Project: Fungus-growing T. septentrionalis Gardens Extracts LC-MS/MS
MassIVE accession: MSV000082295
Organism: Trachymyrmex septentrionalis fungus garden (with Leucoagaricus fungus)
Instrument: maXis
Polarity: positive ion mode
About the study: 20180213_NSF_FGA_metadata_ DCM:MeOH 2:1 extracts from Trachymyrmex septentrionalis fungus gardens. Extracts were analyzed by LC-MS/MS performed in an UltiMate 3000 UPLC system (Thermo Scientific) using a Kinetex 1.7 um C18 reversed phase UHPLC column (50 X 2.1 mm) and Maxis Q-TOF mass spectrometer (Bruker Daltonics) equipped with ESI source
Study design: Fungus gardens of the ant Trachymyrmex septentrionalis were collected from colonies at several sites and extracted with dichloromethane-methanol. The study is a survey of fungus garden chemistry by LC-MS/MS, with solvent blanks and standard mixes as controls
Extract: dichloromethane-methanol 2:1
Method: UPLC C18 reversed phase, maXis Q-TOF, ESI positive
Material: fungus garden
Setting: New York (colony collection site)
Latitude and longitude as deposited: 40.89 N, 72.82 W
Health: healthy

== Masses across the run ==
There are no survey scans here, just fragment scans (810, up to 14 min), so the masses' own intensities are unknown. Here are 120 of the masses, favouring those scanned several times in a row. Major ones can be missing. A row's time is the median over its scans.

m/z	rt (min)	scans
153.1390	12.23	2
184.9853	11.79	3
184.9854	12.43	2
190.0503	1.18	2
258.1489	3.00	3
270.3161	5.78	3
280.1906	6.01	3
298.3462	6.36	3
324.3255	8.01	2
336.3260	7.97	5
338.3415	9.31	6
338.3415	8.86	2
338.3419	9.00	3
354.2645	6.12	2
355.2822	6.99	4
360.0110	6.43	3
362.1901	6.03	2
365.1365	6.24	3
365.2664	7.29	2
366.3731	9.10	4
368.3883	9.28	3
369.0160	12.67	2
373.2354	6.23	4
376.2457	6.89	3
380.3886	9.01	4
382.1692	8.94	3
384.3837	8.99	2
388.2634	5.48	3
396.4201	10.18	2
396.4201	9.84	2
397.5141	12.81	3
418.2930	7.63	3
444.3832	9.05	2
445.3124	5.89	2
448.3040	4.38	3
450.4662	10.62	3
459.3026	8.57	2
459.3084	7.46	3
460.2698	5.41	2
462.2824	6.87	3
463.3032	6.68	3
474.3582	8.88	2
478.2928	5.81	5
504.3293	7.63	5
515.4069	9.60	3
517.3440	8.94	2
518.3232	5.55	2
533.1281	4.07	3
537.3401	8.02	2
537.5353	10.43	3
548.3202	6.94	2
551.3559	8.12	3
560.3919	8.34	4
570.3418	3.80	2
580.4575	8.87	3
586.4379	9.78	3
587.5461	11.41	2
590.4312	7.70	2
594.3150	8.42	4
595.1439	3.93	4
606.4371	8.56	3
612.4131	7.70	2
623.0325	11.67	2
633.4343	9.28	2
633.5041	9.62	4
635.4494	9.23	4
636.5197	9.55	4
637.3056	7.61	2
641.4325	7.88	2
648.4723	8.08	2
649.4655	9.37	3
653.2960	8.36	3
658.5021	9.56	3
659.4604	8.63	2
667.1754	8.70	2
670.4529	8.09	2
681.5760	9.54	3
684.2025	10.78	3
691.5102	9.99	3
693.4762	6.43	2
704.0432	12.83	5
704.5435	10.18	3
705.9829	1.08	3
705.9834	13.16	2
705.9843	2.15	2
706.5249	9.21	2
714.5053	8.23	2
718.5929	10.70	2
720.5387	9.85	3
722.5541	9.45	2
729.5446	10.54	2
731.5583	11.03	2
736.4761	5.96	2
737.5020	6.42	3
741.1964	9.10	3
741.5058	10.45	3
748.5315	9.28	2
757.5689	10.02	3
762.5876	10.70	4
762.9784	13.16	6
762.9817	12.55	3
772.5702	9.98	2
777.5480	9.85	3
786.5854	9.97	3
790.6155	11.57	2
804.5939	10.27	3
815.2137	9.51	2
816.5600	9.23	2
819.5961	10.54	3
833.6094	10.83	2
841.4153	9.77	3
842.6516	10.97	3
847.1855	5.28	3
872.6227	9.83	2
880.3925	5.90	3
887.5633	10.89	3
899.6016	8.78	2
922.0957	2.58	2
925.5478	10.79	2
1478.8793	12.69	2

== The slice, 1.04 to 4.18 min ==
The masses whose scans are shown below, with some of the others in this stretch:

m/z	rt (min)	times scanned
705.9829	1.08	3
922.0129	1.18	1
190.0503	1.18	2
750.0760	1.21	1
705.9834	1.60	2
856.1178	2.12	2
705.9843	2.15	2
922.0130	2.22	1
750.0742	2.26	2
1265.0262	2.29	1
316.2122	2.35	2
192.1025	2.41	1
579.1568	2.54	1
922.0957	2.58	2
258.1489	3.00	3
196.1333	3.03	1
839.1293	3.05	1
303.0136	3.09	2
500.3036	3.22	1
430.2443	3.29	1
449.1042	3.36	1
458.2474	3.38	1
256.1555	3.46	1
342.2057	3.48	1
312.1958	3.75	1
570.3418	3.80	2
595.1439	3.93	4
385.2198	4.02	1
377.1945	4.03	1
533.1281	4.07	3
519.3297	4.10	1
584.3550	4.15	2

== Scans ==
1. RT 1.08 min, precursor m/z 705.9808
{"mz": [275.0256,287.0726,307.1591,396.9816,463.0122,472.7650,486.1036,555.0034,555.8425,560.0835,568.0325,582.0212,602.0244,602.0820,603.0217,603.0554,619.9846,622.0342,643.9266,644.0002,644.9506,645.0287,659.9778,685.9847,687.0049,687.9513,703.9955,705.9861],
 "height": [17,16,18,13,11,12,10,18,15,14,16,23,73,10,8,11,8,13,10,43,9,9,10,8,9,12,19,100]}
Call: Neutral losses: CH2O2 to 659.9778, C3H2O3 to 619.9846.

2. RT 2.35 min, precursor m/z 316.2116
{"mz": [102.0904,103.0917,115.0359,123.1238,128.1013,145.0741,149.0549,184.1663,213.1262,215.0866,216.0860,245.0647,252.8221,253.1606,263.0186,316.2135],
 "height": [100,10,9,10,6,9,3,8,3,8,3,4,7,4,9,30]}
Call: Best ion formula, uncertain: C16H30NO5+. This scan alone may not settle the call. (p = 0.90).
Peaks: 102.0904 C5H12NO+ | 316.2135 precursor

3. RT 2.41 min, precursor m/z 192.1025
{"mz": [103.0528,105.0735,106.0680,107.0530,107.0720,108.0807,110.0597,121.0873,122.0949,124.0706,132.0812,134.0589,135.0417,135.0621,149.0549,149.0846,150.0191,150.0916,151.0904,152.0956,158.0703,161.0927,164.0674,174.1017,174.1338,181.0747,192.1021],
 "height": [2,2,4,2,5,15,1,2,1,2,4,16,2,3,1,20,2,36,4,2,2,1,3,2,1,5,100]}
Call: Composition C11H14NO2+; not identified further. (p = 1.00). Class: Pyridines and derivatives.
Peaks: 107.0720 C7H9N+• | 108.0807 C7H10N+ | 132.0812 C9H10N+ | 134.0589 C8H8NO+ | 149.0846 C9H11NO+• | 150.0916 C9H12NO+ | 192.1021 precursor

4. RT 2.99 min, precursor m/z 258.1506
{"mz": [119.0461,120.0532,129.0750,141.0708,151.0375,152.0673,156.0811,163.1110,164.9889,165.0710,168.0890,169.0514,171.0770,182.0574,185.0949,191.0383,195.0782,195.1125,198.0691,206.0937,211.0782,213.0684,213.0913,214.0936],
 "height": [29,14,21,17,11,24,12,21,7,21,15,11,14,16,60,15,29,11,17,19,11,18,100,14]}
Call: Composition C16H20NO2+; not identified further. This scan alone may not settle the call. Some main peaks are unassigned, so the spectrum may be mixed.

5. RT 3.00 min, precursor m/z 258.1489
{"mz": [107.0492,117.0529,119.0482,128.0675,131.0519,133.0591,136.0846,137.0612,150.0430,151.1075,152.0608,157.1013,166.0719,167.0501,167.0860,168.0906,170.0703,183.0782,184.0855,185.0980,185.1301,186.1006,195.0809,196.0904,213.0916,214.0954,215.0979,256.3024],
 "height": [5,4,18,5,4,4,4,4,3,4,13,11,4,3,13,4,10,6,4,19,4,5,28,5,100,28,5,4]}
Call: Best ion formula, uncertain: C16H20NO2+. (p = 0.86).
Peaks: 107.0492 C7H7O+ | 119.0482 C8H7O+ | 157.1013 C12H13+ | 167.0860 C13H11+ | 195.0809 C14H11O+ | 213.0916 C14H13O2+

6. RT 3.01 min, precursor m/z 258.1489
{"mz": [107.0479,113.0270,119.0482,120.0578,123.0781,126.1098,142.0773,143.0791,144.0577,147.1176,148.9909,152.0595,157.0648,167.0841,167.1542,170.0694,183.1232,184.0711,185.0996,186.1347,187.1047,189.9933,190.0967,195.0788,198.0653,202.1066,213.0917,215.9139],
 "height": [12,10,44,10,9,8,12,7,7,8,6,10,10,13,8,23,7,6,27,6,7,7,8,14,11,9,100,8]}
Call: Composition C16H20NO2+; not identified further. (p = 0.95).
Peaks: 119.0482 C8H7O+ | 120.0578 C8H8O+• | 142.0773 C11H10+• | 147.1176 C11H15+ | 157.0648 C11H9O+ | 213.0917 C14H13O2+

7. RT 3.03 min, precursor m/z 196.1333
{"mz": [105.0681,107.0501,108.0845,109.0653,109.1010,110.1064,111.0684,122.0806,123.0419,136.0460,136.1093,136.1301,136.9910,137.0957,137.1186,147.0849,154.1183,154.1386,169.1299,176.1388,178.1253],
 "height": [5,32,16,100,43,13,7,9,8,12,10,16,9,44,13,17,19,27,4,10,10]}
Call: Composition C11H18NO2+; not identified further. (p = 1.00).
Peaks: 107.0501 C7H7O+ | 109.0653 C7H9O+ | 109.1010 C8H13+ | 137.0957 C9H13O+

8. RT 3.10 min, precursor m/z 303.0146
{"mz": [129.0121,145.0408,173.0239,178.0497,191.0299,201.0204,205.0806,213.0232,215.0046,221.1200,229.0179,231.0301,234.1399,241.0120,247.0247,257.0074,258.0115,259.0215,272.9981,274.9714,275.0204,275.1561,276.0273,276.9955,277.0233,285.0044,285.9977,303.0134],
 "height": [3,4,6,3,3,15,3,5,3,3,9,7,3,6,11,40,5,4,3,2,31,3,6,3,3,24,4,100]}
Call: Tentatively Ellagic acid, O=c1oc2c(O)c(O)cc3c(=O)oc4c(O)c(O)cc1c4c23 (C14H6O8, [M+H]+). This scan alone may not settle the call. (p = 0.51).
Peaks: 231.0301 C12H7O5+ | 247.0247 C12H7O6+ | 275.0204 C13H7O7+ | 303.0134 precursor
Candidates for C14H6O8 [M+H]+, with the chance of each: Ellagic acid, O=c1oc2c(O)c(O)cc3c(=O)oc4c(O)c(O)cc1c4c23: 51% | something else: 49%

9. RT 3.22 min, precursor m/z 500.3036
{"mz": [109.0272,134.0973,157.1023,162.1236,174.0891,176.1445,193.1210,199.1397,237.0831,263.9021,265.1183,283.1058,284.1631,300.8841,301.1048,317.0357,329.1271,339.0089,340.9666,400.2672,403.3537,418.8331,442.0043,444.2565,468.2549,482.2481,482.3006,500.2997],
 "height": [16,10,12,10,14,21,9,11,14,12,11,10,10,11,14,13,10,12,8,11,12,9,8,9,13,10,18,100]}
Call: Small ions: 157.1023 C12H13+, 134.0973 C9H12N+.

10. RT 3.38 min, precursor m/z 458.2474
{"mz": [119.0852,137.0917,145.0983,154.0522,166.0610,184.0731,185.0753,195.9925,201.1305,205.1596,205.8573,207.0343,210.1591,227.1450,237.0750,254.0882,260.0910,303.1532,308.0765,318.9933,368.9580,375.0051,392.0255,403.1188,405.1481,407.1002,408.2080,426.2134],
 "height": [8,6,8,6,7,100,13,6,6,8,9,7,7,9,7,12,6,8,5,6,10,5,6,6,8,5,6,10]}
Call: Small ions: 119.0852 C9H11+. Ranked ion formulas (unconfirmed): C25H36N3O3S+, score 0.12.

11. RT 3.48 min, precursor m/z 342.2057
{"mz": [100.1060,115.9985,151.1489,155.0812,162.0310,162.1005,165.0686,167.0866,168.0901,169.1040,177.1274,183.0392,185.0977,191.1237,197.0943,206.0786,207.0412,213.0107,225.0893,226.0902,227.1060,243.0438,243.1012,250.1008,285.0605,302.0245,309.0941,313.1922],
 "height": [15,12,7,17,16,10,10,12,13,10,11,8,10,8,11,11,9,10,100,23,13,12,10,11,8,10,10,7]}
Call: Best ion formula, uncertain: C21H28NO3+.

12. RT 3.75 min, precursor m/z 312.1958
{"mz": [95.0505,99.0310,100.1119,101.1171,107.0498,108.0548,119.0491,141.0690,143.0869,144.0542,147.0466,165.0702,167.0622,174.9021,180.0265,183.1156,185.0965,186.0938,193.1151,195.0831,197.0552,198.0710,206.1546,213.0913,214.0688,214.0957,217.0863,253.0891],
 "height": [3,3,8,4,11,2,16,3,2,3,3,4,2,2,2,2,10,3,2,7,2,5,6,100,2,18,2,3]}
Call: Best ion formula, uncertain: C20H26NO2+. (p = 0.88).
Peaks: 100.1119 C6H14N+ | 107.0498 C7H7O+ | 119.0491 C8H7O+ | 165.0702 C13H9+ | 185.0965 C13H13O+ | 206.1546 C13H20NO+ | 213.0913 C14H13O2+

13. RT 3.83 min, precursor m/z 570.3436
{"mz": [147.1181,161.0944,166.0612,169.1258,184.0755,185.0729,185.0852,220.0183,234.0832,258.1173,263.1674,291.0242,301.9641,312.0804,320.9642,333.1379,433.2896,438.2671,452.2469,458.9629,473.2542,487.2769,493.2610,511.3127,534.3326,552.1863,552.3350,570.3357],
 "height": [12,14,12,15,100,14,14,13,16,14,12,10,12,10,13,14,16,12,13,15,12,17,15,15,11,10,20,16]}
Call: Neutral losses: H2O to 552.3350. Small ions: 147.1181 C11H15+.

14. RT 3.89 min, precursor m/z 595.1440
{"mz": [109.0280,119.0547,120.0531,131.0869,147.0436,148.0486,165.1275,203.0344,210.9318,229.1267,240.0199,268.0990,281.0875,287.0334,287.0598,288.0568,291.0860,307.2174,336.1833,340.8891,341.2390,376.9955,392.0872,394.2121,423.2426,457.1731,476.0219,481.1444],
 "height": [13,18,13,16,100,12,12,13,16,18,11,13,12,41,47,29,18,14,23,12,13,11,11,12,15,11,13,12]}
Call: Tentatively Tiliroside, O=C(C=Cc1ccc(O)cc1)OCC1OC(Oc2c(-c3ccc(O)cc3)oc3cc(O)cc(O)c3c2=O)C(O)C(O)C1O or a related isomer (C30H26O13, [M+H]+). (p = 0.52).
Peaks: 109.0280 C6H5O2+ | 131.0869 C10H11+ | 147.0436 C9H7O2+ | 165.1275 C11H17O+ | 203.0344 C11H7O4+ | 281.0875 C10H17O9+ | 287.0598 C8H15O11+ | 291.0860 C15H15O6+ | 392.0872 C22H16O7+•

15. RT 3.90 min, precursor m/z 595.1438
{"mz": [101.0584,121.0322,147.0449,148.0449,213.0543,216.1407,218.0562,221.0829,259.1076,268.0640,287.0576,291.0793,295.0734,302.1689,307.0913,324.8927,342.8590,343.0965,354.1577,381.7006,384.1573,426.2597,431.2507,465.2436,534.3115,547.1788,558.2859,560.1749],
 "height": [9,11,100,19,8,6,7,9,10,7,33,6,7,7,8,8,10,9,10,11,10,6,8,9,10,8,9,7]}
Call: Tentatively Tiliroside, O=C(C=Cc1ccc(O)cc1)OCC1OC(Oc2c(-c3ccc(O)cc3)oc3cc(O)cc(O)c3c2=O)C(O)C(O)C1O or a related isomer (C30H26O13, [M+H]+). (p = 0.52). Class: Flavonoids.
Peaks: 147.0449 C9H7O2+ | 213.0543 C13H9O3+ | 287.0576 C15H11O6+ | 295.0734 C21H11O2+ | 343.0965 C22H15O4+

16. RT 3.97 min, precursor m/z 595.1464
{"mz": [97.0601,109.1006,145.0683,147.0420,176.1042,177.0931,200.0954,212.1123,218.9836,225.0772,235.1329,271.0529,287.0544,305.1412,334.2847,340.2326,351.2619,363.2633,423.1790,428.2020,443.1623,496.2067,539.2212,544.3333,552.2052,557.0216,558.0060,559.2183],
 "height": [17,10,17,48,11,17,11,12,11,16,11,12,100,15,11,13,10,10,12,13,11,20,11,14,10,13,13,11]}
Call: Composition C30H27O13+; not identified further. This scan alone may not settle the call. Some main peaks are unassigned, so the spectrum may be mixed.

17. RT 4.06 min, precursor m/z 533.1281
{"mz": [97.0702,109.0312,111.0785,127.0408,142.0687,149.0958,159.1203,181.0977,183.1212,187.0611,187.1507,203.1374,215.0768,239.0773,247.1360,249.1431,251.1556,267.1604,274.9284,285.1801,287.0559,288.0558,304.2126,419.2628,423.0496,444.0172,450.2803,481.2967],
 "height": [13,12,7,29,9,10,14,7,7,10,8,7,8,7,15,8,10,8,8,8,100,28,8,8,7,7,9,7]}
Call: C25H25O13+; most likely C25H24O13 as [M+H]+. No structure assigned. (p = 0.73). Class: Flavonoids.
Peaks: 149.0958 C10H13O+ | 187.0611 C8H11O5+ | 215.0768 C6H15O8+ | 239.0773 C8H15O8+ | 287.0559 C15H11O6+

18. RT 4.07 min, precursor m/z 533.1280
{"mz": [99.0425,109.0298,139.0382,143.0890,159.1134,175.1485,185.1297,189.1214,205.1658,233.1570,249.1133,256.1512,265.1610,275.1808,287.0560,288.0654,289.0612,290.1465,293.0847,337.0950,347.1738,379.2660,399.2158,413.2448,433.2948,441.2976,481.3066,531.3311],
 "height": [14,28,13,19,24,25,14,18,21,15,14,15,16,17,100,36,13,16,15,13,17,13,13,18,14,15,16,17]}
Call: Best ion formula, uncertain: C25H25O13+. Some main peaks are unassigned, so the spectrum may be mixed.

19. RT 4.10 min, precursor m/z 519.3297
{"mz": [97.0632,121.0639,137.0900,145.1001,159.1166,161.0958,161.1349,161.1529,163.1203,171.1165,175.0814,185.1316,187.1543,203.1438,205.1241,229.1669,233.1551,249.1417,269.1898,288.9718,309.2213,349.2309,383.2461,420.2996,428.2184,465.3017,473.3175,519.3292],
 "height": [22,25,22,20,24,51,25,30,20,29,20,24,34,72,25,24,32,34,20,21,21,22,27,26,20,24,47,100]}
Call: Best ion formula, uncertain: C30H47O7+. This scan alone may not settle the call.

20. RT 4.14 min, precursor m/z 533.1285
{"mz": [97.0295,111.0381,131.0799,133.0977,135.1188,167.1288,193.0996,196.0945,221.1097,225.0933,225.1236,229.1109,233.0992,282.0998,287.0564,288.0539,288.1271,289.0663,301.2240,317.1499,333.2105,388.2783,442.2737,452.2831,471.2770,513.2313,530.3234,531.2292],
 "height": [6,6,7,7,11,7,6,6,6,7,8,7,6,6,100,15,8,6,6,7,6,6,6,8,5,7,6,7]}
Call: Best ion formula, uncertain: C25H25O13+. This scan alone may not settle the call. (p = 0.80).
Peaks: 97.0295 C5H5O2+ | 287.0564 C15H11O6+

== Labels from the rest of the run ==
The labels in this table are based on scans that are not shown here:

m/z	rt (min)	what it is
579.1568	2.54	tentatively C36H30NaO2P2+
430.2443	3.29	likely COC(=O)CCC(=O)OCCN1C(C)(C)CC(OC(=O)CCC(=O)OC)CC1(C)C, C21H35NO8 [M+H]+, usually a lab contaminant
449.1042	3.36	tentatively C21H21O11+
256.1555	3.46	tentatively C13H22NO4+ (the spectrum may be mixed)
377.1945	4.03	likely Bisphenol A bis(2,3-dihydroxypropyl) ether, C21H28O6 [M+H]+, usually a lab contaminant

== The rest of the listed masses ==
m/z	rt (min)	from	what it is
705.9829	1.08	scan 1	unassigned
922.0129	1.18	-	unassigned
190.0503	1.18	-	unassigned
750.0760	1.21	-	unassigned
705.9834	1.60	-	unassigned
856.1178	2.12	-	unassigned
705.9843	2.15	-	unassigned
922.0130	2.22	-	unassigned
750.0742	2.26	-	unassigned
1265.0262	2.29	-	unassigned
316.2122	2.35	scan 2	tentatively C16H30NO5+
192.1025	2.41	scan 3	C11H14NO2+
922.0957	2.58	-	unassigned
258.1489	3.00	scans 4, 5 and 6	probably C16H20NO2+ (the spectrum may be mixed)
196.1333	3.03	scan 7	C11H18NO2+
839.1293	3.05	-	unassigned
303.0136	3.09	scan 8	tentatively Ellagic acid, C14H6O8 [M+H]+
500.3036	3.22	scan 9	unassigned
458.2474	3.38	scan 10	unassigned
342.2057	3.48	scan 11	tentatively C21H28NO3+
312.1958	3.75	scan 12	tentatively C20H26NO2+
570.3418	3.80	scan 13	unassigned
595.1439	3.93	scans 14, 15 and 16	tentatively Tiliroside or an isomer, C30H26O13 [M+H]+
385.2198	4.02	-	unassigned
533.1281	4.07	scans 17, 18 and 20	probably C25H24O13 [M+H]+
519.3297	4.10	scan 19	tentatively C30H47O7+
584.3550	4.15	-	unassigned